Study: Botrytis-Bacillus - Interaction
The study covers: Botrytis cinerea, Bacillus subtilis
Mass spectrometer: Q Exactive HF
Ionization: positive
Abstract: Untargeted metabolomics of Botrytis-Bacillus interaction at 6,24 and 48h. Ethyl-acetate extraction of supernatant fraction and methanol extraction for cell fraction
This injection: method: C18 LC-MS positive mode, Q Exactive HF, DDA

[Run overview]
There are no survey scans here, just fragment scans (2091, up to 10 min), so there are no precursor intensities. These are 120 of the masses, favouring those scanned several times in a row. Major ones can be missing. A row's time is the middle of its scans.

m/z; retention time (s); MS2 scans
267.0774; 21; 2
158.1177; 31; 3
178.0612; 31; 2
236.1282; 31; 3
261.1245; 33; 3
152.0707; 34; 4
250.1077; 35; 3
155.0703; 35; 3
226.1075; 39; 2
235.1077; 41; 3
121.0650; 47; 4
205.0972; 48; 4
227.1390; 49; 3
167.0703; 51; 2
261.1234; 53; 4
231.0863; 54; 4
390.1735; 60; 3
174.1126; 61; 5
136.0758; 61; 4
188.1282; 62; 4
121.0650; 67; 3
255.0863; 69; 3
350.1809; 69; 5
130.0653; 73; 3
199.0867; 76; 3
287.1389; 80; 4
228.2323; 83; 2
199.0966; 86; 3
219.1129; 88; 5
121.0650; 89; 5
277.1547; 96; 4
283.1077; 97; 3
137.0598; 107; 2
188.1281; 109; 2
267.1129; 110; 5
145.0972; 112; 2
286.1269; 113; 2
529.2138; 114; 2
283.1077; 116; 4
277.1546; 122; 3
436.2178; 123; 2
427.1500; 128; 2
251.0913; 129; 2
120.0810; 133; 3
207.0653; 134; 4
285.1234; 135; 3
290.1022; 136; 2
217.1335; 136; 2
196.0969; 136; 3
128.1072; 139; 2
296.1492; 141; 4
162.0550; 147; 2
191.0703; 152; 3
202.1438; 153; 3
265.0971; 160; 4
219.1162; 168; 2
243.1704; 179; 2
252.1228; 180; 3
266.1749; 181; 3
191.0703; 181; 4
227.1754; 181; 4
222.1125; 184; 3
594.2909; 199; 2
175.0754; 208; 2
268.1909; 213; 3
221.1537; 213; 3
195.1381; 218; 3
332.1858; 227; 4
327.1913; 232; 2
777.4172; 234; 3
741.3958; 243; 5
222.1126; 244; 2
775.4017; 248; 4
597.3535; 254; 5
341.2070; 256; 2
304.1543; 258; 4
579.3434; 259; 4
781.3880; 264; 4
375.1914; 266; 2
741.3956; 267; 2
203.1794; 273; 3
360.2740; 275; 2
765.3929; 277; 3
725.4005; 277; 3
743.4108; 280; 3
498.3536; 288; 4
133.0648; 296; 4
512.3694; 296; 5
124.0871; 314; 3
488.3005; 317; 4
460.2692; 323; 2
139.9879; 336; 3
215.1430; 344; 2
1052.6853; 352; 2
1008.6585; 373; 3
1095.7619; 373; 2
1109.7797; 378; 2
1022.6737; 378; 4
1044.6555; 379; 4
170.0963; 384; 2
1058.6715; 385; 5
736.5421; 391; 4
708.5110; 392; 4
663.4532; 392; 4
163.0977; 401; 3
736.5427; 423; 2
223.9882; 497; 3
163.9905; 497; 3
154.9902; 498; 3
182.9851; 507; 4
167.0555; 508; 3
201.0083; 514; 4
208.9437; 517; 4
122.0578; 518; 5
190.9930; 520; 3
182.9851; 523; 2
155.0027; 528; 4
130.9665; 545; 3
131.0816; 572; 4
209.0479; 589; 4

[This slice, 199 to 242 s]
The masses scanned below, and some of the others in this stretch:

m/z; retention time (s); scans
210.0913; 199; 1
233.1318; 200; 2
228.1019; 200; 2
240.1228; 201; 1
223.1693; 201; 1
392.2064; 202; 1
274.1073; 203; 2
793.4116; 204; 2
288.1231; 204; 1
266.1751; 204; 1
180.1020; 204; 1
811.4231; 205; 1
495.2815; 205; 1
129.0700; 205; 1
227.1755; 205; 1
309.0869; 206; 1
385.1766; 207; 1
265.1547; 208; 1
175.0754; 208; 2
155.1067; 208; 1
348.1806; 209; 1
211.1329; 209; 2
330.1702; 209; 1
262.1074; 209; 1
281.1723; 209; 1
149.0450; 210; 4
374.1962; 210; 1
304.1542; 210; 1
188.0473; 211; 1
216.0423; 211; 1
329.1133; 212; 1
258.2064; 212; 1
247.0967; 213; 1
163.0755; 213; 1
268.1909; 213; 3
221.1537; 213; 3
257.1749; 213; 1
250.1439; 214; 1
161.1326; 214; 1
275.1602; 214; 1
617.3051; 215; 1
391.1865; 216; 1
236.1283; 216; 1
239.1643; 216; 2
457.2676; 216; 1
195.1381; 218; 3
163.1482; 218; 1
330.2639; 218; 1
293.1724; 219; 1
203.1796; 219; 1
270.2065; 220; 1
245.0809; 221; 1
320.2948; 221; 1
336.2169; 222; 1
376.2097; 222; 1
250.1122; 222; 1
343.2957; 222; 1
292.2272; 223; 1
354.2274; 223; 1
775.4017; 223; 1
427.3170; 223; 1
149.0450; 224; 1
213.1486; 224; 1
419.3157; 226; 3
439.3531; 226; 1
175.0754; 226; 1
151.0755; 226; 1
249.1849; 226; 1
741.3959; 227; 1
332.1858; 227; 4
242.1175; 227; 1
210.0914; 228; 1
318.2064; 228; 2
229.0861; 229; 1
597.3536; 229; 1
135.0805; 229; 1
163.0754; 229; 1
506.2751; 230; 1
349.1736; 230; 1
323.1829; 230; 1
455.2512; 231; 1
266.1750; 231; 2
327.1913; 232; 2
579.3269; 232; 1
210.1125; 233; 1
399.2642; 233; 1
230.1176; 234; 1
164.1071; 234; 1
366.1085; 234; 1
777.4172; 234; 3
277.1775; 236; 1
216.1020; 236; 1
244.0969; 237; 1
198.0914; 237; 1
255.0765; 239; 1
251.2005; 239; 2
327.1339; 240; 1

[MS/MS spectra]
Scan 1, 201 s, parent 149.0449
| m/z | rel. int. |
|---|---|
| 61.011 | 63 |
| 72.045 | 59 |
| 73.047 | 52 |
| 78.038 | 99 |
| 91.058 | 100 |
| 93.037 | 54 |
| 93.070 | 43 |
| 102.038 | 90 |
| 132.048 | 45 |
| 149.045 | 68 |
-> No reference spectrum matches. No confident formula. Low-mass fragments fit 72.045 C3H6NO+.

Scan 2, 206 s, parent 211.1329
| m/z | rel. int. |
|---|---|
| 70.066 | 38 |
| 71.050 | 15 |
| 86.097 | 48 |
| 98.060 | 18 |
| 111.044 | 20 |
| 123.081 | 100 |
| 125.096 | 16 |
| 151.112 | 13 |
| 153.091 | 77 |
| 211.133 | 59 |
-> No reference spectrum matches. No confident formula. Neutral losses: C2H4O2 to 151.112. Low-mass fragments fit 151.112 C10H15O+, 125.096 C8H13O+, 123.081 C8H11O+, 111.044 C6H7O2+, 86.097 C5H12N+, 71.050 C4H7O+.

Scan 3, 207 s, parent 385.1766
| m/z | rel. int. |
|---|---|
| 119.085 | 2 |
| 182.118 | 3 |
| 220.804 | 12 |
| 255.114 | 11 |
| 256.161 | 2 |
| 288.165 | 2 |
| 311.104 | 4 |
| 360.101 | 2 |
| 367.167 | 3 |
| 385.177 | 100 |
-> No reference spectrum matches. No confident formula. Neutral losses: H2O to 367.167. Low-mass fragments fit 119.085 C9H11+.

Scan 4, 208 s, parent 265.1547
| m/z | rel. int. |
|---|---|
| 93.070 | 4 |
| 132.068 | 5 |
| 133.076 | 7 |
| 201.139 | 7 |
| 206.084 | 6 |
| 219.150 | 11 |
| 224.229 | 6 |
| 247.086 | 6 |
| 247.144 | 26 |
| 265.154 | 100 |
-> Ion C14H21N2O3+, likely [M+H]+ of C14H20N2O3; structure open.
Peak assignments: m/z 93.070 C7H9+ | m/z 132.068 C8H8N2+• | m/z 133.076 C8H9N2+ | m/z 201.139 C13H17N2+ | m/z 219.150 C13H19N2O+ | m/z 247.144 C14H19N2O2+ | m/z 265.154 precursor

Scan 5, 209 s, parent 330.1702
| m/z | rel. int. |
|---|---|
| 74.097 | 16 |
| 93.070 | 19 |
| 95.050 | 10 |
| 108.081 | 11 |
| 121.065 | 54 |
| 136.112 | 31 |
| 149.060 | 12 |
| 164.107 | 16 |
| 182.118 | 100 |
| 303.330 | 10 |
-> Ion formula C19H24NO4+; adduct and structure open.
Peak assignments: m/z 74.097 C4H12N+ | m/z 93.070 C7H9+ | m/z 95.050 C6H7O+ | m/z 108.081 C7H10N+ | m/z 121.065 C8H9O+ | m/z 136.112 C9H14N+ | m/z 149.060 C9H9O2+ | m/z 164.107 C10H14NO+ | m/z 182.118 C10H16NO2+

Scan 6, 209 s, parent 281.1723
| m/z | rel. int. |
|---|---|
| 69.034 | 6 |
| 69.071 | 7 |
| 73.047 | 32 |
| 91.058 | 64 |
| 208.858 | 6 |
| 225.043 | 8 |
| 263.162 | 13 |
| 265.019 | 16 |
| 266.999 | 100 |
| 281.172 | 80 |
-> Reads as siloxane background ion.

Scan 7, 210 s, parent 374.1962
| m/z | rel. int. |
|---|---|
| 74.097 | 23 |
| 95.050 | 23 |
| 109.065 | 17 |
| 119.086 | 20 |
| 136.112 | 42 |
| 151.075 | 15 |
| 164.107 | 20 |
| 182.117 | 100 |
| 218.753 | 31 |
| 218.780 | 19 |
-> Tentative composition C21H28NO5+.
Structure candidates for C21H27NO5 [M+H]+, most likely first: Cc1cc2c(cc1C)C(C(=O)N1CCC(C3OCCC3C(=O)O)CC1)CO2 (13%) | CCn1c(C)cc(C(=O)COC(=O)CCCOc2ccc(OC)cc2)c1C (11%) | CCn1c(C)cc(C(=O)COC(=O)CCc2cccc(OC)c2OC)c1C (10%) | Cc1cc2c(cc1C)OC(C(=O)N1CCC(C3OCCC3C(=O)O)CC1)C2 (8%) | COc1ccc(CCNC(=O)CCc2ccc(OC)c(OC)c2)cc1OC (6%) | none of these (52%)
Peak assignments: m/z 74.097 C4H12N+ | m/z 95.050 C6H7O+ | m/z 109.065 C7H9O+ | m/z 119.086 C9H11+ | m/z 136.112 C9H14N+ | m/z 151.075 C9H11O2+ | m/z 164.107 C10H14NO+ | m/z 182.117 C10H16NO2+

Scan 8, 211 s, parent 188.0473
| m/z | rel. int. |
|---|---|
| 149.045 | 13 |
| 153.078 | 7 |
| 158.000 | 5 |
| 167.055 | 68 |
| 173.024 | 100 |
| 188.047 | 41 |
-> Ion formula C8H11ClNO2+; adduct and structure open. May be an in-source fragment.
Peak assignments: m/z 158.000 C6H5ClNO2+ | m/z 173.024 C7H8ClNO2+• | m/z 188.047 precursor

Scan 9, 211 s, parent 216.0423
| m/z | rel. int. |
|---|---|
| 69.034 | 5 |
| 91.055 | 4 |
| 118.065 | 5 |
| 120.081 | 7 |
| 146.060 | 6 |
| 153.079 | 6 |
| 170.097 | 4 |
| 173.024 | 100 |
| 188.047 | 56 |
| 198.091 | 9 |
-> Tentatively N-(4-chloro-2,5-dimethoxyphenyl)formamide, COc1cc(NC=O)c(OC)cc1Cl or a related isomer (C9H10ClNO3, [M+H]+).
Structure candidates for C9H10ClNO3 [M+H]+, most likely first: N-(4-chloro-2,5-dimethoxyphenyl)formamide, COc1cc(NC=O)c(OC)cc1Cl (34%) | none of these (66%)
Peak assignments: m/z 69.034 C4H5O+ | m/z 91.055 C7H7+ | m/z 118.065 C8H8N+ | m/z 120.081 C8H10N+ | m/z 146.060 C9H8NO+ | m/z 173.024 C7H8ClNO2+• | m/z 188.047 C8H11ClNO2+

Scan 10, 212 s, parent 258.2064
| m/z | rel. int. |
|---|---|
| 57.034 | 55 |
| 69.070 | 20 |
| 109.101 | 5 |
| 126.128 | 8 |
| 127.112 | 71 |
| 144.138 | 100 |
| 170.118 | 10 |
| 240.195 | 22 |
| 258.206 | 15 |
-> Ion C14H28NO3+, likely [M+H]+ of C14H27NO3; structure open.
Peak assignments: m/z 57.034 C3H5O+ | m/z 69.070 C5H9+ | m/z 109.101 C8H13+ | m/z 126.128 C8H16N+ | m/z 127.112 C8H15O+ | m/z 144.138 C8H18NO+ | m/z 170.118 C9H16NO2+ | m/z 240.195 C14H26NO2+ | m/z 258.206 precursor

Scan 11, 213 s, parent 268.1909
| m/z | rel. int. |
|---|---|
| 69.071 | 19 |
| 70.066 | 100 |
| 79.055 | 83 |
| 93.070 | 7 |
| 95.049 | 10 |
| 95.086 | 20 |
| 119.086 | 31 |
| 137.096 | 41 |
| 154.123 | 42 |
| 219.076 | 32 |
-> Ion formula C15H26NO3+; adduct and structure open.
Peak assignments: m/z 69.071 C5H9+ | m/z 70.066 C4H8N+ | m/z 79.055 C6H7+ | m/z 93.070 C7H9+ | m/z 95.049 C6H7O+ | m/z 95.086 C7H11+ | m/z 119.086 C9H11+ | m/z 137.096 C9H13O+ | m/z 154.123 C9H16NO+

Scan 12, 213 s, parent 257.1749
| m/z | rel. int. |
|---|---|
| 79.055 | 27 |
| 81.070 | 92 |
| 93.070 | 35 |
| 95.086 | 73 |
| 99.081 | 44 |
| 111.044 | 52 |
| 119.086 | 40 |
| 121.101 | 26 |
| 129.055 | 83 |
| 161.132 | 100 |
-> Ion formula C14H25O4+; adduct and structure open.
Peak assignments: m/z 79.055 C6H7+ | m/z 81.070 C6H9+ | m/z 93.070 C7H9+ | m/z 95.086 C7H11+ | m/z 99.081 C6H11O+ | m/z 111.044 C6H7O2+ | m/z 119.086 C9H11+ | m/z 121.101 C9H13+ | m/z 129.055 C6H9O3+ | m/z 161.132 C12H17+

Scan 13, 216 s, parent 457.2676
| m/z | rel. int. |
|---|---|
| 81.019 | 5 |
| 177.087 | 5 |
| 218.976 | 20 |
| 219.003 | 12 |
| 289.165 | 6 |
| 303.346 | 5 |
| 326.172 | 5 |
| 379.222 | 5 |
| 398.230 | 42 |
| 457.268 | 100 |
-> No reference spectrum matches. No confident formula. Neutral losses: C6H6 to 379.222.

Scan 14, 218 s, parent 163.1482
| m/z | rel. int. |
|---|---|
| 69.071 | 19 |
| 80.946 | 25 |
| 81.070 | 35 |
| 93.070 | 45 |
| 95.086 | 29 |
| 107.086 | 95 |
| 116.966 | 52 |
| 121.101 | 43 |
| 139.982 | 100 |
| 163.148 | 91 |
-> Ion formula C12H19+; adduct and structure open.
Peak assignments: m/z 69.071 C5H9+ | m/z 81.070 C6H9+ | m/z 93.070 C7H9+ | m/z 95.086 C7H11+ | m/z 107.086 C8H11+ | m/z 121.101 C9H13+ | m/z 163.148 precursor

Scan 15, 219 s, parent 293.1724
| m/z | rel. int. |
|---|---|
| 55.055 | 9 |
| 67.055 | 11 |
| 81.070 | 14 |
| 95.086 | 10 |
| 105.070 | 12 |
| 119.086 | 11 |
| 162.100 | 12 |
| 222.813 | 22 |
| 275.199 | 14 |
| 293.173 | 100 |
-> Tentative composition C15H26NaO4+. The call may need more than this one scan.
Peak assignments: m/z 55.055 C4H7+ | m/z 67.055 C5H7+ | m/z 81.070 C6H9+ | m/z 95.086 C7H11+ | m/z 105.070 C8H9+ | m/z 119.086 C9H11+ | m/z 293.173 precursor

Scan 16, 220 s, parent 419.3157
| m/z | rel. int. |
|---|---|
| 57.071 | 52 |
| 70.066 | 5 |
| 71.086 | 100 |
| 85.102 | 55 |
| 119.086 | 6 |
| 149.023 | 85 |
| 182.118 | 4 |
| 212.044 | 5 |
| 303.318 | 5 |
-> Ion C26H43O4+, likely [M+H]+ of C26H42O4; structure open.
Peak assignments: m/z 57.071 C4H9+ | m/z 71.086 C5H11+ | m/z 85.102 C6H13+ | m/z 119.086 C9H11+ | m/z 149.023 C8H5O3+

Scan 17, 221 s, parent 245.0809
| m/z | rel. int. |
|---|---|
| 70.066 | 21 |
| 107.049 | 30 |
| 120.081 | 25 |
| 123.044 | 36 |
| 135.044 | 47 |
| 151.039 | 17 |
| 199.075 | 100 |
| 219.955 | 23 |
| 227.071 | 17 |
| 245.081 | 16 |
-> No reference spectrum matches. No confident formula. Neutral losses: H2O to 227.071, CH2O2 to 199.075. Low-mass fragments fit 123.044 C7H7O2+, 107.049 C7H7O+, 70.066 C4H8N+.

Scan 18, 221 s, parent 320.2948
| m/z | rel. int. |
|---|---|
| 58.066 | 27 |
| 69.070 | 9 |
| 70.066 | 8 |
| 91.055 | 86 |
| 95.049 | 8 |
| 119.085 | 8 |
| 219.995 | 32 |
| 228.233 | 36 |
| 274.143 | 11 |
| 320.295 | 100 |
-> Ion formula C21H38NO+; adduct and structure open.
Peak assignments: m/z 58.066 C3H8N+ | m/z 69.070 C5H9+ | m/z 70.066 C4H8N+ | m/z 91.055 C7H7+ | m/z 95.049 C6H7O+ | m/z 119.085 C9H11+ | m/z 228.233 C14H30NO+ | m/z 320.295 precursor

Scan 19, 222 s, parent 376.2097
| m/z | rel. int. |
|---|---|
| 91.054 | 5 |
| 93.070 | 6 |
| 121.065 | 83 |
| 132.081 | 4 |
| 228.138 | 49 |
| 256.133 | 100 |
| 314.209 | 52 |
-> Tentative composition C19H31NNaO5+. This ion alone may not settle the call.
Peak assignments: m/z 91.054 C7H7+ | m/z 93.070 C7H9+ | m/z 121.065 C8H9O+ | m/z 132.081 C9H10N+ | m/z 256.133 C16H18NO2+ | m/z 314.209 C18H29NNaO2+

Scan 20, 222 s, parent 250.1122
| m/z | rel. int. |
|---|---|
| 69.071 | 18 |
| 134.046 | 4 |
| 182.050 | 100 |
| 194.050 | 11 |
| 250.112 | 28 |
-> Tentatively N-(3-methylbut-2-enyl)-2-methylsulfanyl-7H-purin-6-amine, CSc1nc(NCC=C(C)C)c2[nH]cnc2n1 (C11H15N5S, [M+H]+).
Structure candidates for C11H15N5S [M+H]+, most likely first: N-(3-methylbut-2-enyl)-2-methylsulfanyl-7H-purin-6-amine, CSc1nc(NCC=C(C)C)c2[nH]cnc2n1 (62%) | none of these (38%)
Peak assignments: m/z 69.071 C5H9+ | m/z 134.046 C5H4N5+ | m/z 182.050 C6H8N5S+ | m/z 194.050 C7H8N5S+ | m/z 250.112 precursor

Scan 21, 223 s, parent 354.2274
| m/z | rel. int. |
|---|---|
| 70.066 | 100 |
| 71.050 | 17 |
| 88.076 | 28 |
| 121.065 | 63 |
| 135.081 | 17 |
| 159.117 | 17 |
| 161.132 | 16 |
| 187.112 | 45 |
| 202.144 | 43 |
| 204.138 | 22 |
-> Tentative composition C19H32NO5+.
Peak assignments: m/z 71.050 C4H7O+ | m/z 121.065 C8H9O+ | m/z 135.081 C9H11O+ | m/z 159.117 C12H15+ | m/z 161.132 C12H17+ | m/z 187.112 C13H15O+ | m/z 202.144 C10H20NO3+ | m/z 204.138 C13H18NO+

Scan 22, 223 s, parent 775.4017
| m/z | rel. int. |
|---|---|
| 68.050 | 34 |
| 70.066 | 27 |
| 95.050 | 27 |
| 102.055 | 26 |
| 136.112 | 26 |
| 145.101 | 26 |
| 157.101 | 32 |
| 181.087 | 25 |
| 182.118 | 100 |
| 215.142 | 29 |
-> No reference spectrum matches. No confident formula. Low-mass fragments fit 157.101 C12H13+, 136.112 C9H14N+, 102.055 C4H8NO2+, 95.050 C6H7O+, 70.066 C4H8N+, 68.050 C4H6N+.

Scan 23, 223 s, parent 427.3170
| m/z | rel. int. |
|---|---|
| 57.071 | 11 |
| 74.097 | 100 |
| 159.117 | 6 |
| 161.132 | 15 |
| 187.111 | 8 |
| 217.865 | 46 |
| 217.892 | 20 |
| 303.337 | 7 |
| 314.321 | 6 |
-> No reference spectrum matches. No confident formula. Low-mass fragments fit 159.117 C12H15+, 74.097 C4H12N+, 57.071 C4H9+.

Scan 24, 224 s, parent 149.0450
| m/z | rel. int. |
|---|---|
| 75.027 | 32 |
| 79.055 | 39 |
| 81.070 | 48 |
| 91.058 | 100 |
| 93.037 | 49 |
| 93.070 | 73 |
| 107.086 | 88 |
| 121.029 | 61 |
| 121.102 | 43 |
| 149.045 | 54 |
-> Tentative composition C5H9O5+. A better scan would help confirm this. Some main peaks are unassigned, so the spectrum may be mixed.

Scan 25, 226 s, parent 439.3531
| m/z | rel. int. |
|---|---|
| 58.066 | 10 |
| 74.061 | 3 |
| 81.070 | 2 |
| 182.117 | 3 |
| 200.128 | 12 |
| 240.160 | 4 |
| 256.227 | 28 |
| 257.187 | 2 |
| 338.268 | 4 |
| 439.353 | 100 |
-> Tentatively CC1(C)CC2(CC(C)(C)N1)OC1(CCCCCCCCCCC1)N(CC(O)CO)C2=O (C25H46N2O4, [M+H]+).
Structure candidates for C25H46N2O4 [M+H]+, most likely first: CC1(C)CC2(CC(C)(C)N1)OC1(CCCCCCCCCCC1)N(CC(O)CO)C2=O (62%) | none of these (38%)
Peak assignments: m/z 58.066 C3H8N+ | m/z 74.061 C3H8NO+ | m/z 81.070 C6H9+ | m/z 182.117 C10H16NO2+ | m/z 200.128 C10H18NO3+ | m/z 240.160 C13H22NO3+ | m/z 256.227 C15H30NO2+ | m/z 257.187 C13H25N2O3+ | m/z 439.353 precursor

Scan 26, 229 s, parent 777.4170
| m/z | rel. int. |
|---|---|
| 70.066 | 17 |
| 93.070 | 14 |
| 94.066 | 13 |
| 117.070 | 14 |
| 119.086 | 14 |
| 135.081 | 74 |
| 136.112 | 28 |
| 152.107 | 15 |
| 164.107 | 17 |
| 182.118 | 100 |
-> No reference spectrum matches. No confident formula. Low-mass fragments fit 164.107 C10H14NO+, 152.107 C9H14NO+, 136.112 C9H14N+, 135.081 C9H11O+, 119.086 C9H11+, 117.070 C9H9+, 94.066 C6H8N+, 93.070 C7H9+, 70.066 C4H8N+.

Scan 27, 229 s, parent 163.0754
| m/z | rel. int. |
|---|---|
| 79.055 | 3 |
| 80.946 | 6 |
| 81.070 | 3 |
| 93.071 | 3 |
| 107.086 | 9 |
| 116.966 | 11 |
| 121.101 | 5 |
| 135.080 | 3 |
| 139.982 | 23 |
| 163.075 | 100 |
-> Ion formula C10H11O2+; adduct and structure open. This ion alone may not settle the call.

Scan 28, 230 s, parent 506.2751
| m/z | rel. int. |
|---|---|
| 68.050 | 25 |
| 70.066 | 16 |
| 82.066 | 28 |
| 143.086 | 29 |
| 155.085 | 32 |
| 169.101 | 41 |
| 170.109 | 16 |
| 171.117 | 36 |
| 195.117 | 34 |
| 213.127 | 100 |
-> Tentative composition C27H40NO8+.
Peak assignments: m/z 143.086 C11H11+ | m/z 155.085 C12H11+ | m/z 169.101 C13H13+ | m/z 170.109 C13H14+• | m/z 171.117 C13H15+ | m/z 195.117 C15H15+ | m/z 213.127 C15H17O+

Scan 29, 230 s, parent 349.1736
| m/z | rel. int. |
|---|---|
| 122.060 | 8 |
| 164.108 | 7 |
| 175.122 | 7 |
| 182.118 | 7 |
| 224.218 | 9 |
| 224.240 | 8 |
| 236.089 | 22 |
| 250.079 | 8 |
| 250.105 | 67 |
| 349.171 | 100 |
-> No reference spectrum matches. No confident formula. Low-mass fragments fit 122.060 C7H8NO+.

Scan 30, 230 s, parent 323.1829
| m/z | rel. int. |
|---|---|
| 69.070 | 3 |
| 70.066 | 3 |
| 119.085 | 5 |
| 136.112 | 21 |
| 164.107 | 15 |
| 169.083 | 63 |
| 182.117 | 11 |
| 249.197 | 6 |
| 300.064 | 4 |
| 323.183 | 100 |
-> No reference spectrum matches. No confident formula. Low-mass fragments fit 164.107 C10H14NO+, 136.112 C9H14N+, 119.085 C9H11+, 69.070 C5H9+.

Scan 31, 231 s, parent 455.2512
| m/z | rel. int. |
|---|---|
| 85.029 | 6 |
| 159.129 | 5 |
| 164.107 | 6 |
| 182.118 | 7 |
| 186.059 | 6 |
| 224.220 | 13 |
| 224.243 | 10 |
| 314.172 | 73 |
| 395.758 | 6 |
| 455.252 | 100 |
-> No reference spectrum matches. No confident formula. Low-mass fragments fit 164.107 C10H14NO+, 85.029 C4H5O2+.

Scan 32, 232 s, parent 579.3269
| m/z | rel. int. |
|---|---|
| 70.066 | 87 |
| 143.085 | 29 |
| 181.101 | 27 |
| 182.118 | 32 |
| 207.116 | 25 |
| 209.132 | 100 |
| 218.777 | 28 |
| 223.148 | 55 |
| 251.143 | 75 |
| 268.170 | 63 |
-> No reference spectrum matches. Ranked ion formulas (unconfirmed): C30H47N2O9+, score 0.32. Low-mass fragments fit 143.085 C11H11+, 70.066 C4H8N+.

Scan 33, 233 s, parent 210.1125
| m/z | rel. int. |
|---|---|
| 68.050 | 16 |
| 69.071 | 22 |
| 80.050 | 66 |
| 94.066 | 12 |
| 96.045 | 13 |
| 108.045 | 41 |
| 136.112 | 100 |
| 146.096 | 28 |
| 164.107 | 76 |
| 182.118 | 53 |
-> Ion C11H16NO3+, likely [M+H]+ of C11H15NO3; structure open. Class: Carboxylic acids and derivatives.
Structure candidates for C11H15NO3 [M+H]+, most likely first: 2-(2-formylpyrrol-1-yl)-4-methylpentanoic acid, CC(C)CC(C(=O)O)n1cccc1C=O (24%) | 2-(2-formylpyrrol-1-yl)-3-methylpentanoic acid, CCC(C)C(C(=O)O)n1cccc1C=O (15%) | 6-(5-formyl-1H-pyrrol-2-yl)hexanoic acid, O=Cc1ccc(CCCCCC(=O)O)[nH]1 (5%) | none of these (56%)
Peak assignments: m/z 68.050 C4H6N+ | m/z 69.071 C5H9+ | m/z 80.050 C5H6N+ | m/z 94.066 C6H8N+ | m/z 96.045 C5H6NO+ | m/z 108.045 C6H6NO+ | m/z 136.112 C9H14N+ | m/z 146.096 C10H12N+ | m/z 164.107 C10H14NO+ | m/z 182.118 C10H16NO2+

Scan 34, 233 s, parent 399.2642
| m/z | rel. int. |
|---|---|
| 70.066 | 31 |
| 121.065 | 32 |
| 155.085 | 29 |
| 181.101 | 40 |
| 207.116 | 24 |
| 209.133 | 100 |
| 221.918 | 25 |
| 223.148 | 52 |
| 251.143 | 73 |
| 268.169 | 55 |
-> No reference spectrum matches. Ranked ion formulas (unconfirmed): C24H35N2O3+, score 0.55. The first would be C24H34N2O3 as [M+H]+. Under C24H35N2O3+: assigned product ions: 268.169 C18H22NO+, 251.143 C18H19O+, 223.148 C17H19+, 209.133 C16H17+, 207.116 C16H15+, 181.101 C14H13+, 155.085 C12H11+, 121.065 C8H9O+, 70.066 C4H8N+.

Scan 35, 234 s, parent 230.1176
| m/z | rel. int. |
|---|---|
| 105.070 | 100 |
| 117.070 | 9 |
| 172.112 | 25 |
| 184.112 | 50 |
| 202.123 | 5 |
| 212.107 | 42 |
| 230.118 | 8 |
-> Ion C14H16NO2+, likely [M+H]+ of C14H15NO2; structure open.
Peak assignments: m/z 105.070 C8H9+ | m/z 117.070 C9H9+ | m/z 172.112 C12H14N+ | m/z 184.112 C13H14N+ | m/z 202.123 C13H16NO+ | m/z 212.107 C14H14NO+ | m/z 230.118 precursor

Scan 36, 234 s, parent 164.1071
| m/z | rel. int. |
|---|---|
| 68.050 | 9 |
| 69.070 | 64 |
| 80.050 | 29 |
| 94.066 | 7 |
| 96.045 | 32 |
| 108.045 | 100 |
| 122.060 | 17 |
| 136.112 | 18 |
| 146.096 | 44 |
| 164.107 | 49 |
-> Ion formula C10H14NO+; adduct and structure open. May be an in-source fragment.
Peak assignments: m/z 68.050 C4H6N+ | m/z 69.070 C5H9+ | m/z 80.050 C5H6N+ | m/z 94.066 C6H8N+ | m/z 96.045 C5H6NO+ | m/z 108.045 C6H6NO+ | m/z 122.060 C7H8NO+ | m/z 136.112 C9H14N+ | m/z 146.096 C10H12N+ | m/z 164.107 precursor

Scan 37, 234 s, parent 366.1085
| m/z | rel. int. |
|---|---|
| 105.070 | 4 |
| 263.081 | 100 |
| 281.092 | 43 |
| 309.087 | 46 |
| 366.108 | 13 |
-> Ion C19H16N3O5+, likely [M+H]+ of C19H15N3O5; structure open.
Structure candidates for C19H15N3O5 [M+H]+, most likely first: O=C(O)CNC(=O)c1cc2c([nH]c3ccccc32)c(-c2ccc(CO)o2)n1 (in silico) (18%) | none of these (82%)
Peak assignments: m/z 105.070 C8H9+ | m/z 263.081 C16H11N2O2+ | m/z 281.092 C16H13N2O3+ | m/z 309.087 C17H13N2O4+ | m/z 366.108 precursor

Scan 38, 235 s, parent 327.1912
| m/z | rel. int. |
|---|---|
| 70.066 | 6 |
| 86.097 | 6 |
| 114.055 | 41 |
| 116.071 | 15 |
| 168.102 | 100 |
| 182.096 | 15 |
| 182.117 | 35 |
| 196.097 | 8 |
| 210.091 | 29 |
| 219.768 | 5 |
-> Tentative composition C16H27N2O5+.
Peak assignments: m/z 70.066 C4H8N+ | m/z 86.097 C5H12N+ | m/z 114.055 C5H8NO2+ | m/z 116.071 C5H10NO2+ | m/z 168.102 C9H14NO2+ | m/z 182.096 C13H12N+ | m/z 182.117 C10H16NO2+ | m/z 196.097 C10H14NO3+ | m/z 210.091 C14H12NO+

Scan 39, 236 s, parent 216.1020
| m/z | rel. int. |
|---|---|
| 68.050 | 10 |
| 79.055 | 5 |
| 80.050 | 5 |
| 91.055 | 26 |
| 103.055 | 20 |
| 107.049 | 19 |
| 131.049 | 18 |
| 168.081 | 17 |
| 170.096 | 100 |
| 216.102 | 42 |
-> 3-phenyl-2-pyrrolylpropanoic acid, C13H13NO2, [M+H]+, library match (level 2). SMILES O=C(O)C(Cc1ccccc1)n1cccc1.
Peak assignments: m/z 68.050 C4H6N+ | m/z 79.055 C6H7+ | m/z 80.050 C5H6N+ | m/z 91.055 C7H7+ benzyl/tropylium | m/z 103.055 C8H7+ | m/z 107.049 C7H7O+ | m/z 131.049 C9H7O+ | m/z 168.081 C12H10N+ | m/z 170.096 C12H12N+ | m/z 216.102 precursor

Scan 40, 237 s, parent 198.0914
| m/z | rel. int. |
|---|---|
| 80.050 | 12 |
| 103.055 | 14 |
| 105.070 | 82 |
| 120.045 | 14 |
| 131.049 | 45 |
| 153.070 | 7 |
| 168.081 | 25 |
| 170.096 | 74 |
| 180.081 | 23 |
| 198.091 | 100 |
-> Ion formula C13H12NO+; adduct and structure open.
Peak assignments: m/z 80.050 C5H6N+ | m/z 103.055 C8H7+ | m/z 105.070 C8H9+ | m/z 120.045 C7H6NO+ | m/z 131.049 C9H7O+ | m/z 153.070 C12H9+ | m/z 168.081 C12H10N+ | m/z 170.096 C12H12N+ | m/z 180.081 C13H10N+ | m/z 198.091 precursor

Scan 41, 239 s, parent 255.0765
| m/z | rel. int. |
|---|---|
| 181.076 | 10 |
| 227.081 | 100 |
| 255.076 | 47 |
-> Ion C14H11N2O3+, likely [M+H]+ of C14H10N2O3; structure open.
Structure candidates for C14H10N2O3 [M+H]+, most likely first: 9H-Pyrido(3,4-b)indole-3-carboxylic acid, 1-acetyl-, CC(=O)c1nc(C(=O)O)cc2c1[nH]c1ccccc12 (15%) | O=C(O)c1cc2c([nH]c3ccccc32)c(C=CO)n1 (in silico) (5%) | 5-methyl-4-oxo-1H-1,10-phenanthroline-2-carboxylic acid, Cc1cc2cccnc2c2[nH]c(C(=O)O)cc(=O)c12 (3%) | none of these (77%)
Peak assignments: m/z 181.076 C12H9N2+ | m/z 227.081 C13H11N2O2+ | m/z 255.076 precursor

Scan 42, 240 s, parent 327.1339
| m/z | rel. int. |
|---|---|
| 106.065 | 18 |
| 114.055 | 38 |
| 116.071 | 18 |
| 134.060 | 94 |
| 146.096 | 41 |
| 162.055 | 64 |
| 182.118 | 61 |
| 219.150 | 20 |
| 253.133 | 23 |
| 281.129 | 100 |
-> Ion C18H19N2O4+, likely [M+H]+ of C18H18N2O4; structure open.
Peak assignments: m/z 106.065 C7H8N+ | m/z 114.055 C5H8NO2+ | m/z 116.071 C5H10NO2+ | m/z 134.060 C8H8NO+ | m/z 146.096 C10H12N+ | m/z 162.055 C9H8NO2+ | m/z 281.129 C17H17N2O2+

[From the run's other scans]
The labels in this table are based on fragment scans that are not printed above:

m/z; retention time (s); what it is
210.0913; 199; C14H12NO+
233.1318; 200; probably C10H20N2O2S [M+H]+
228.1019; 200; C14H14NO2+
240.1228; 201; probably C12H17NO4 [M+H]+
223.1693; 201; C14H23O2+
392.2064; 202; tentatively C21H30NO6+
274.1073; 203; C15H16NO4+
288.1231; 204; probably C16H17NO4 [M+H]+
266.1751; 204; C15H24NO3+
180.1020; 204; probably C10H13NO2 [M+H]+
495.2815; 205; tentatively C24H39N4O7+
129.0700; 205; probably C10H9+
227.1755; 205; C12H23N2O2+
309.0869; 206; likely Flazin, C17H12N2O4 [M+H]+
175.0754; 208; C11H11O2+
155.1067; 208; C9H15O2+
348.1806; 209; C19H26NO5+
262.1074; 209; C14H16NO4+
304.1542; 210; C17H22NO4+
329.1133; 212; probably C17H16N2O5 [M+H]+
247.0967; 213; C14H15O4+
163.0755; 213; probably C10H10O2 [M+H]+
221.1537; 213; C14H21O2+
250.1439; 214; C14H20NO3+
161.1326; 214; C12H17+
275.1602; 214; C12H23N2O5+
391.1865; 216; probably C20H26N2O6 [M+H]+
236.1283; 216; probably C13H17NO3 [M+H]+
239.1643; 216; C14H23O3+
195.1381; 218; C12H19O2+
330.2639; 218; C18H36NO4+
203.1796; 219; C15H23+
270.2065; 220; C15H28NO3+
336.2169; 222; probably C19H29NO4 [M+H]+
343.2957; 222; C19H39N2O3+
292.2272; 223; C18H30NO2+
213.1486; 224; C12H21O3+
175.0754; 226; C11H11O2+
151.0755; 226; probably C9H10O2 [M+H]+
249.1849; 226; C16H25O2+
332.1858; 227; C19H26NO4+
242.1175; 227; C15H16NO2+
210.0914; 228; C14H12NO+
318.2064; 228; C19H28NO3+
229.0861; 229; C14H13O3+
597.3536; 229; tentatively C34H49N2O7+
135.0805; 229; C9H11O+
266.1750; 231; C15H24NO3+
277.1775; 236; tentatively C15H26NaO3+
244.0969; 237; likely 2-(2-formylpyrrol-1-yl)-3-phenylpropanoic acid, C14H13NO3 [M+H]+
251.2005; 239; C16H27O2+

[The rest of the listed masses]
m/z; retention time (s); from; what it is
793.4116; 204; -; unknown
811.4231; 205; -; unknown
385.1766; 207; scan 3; unknown
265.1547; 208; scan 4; probably C14H20N2O3 [M+H]+
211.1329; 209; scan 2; unknown
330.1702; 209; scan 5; C19H24NO4+
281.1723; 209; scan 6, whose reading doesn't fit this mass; unknown
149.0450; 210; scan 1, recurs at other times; unknown (perhaps background, or a peak's tail)
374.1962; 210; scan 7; tentatively C21H28NO5+
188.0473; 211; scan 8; probably C8H11ClNO2+
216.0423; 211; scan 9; tentatively N-(4-chloro-2,5-dimethoxyphenyl)formamide or an isomer, C9H10ClNO3 [M+H]+
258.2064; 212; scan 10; probably C14H27NO3 [M+H]+
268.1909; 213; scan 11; C15H26NO3+
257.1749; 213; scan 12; C14H25O4+
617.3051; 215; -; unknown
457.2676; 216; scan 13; unknown
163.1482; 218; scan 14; C12H19+
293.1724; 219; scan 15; tentatively C15H26NaO4+
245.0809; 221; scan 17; unknown
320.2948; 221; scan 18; C21H38NO+
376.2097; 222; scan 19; tentatively C19H31NNaO5+
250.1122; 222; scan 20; tentatively N-(3-methylbut-2-enyl)-2-methylsulfanyl-7H-purin-6-amine, C11H15N5S [M+H]+
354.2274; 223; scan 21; tentatively C19H32NO5+
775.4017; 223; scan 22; unknown
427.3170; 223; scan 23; unknown
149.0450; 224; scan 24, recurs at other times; tentatively C5H9O5+ (the spectrum may be mixed) (perhaps background, or a peak's tail)
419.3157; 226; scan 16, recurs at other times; probably C26H42O4 [M+H]+ (perhaps background, or a peak's tail)
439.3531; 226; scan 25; tentatively CC1(C)CC2(CC(C)(C)N1)OC1(CCCCCCCCCCC1)N(CC(O)CO)C2=O, C25H46N2O4 [M+H]+, usually a lab contaminant
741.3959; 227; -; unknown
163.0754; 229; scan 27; probably C10H11O2+
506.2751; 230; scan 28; tentatively C27H40NO8+
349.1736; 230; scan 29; unknown
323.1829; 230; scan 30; unknown
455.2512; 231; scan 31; unknown
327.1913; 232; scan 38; tentatively C16H27N2O5+
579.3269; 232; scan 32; unknown
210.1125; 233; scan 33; probably C11H15NO3 [M+H]+
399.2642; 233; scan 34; unknown
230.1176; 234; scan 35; probably C14H15NO2 [M+H]+
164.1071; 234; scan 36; C10H14NO+
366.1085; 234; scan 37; probably C19H15N3O5 [M+H]+
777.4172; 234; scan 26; unknown
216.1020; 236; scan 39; putatively 3-phenyl-2-pyrrolylpropanoic acid, C13H13NO2 [M+H]+
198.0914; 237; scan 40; C13H12NO+
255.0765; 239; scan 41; probably C14H10N2O3 [M+H]+
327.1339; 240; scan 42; probably C18H18N2O4 [M+H]+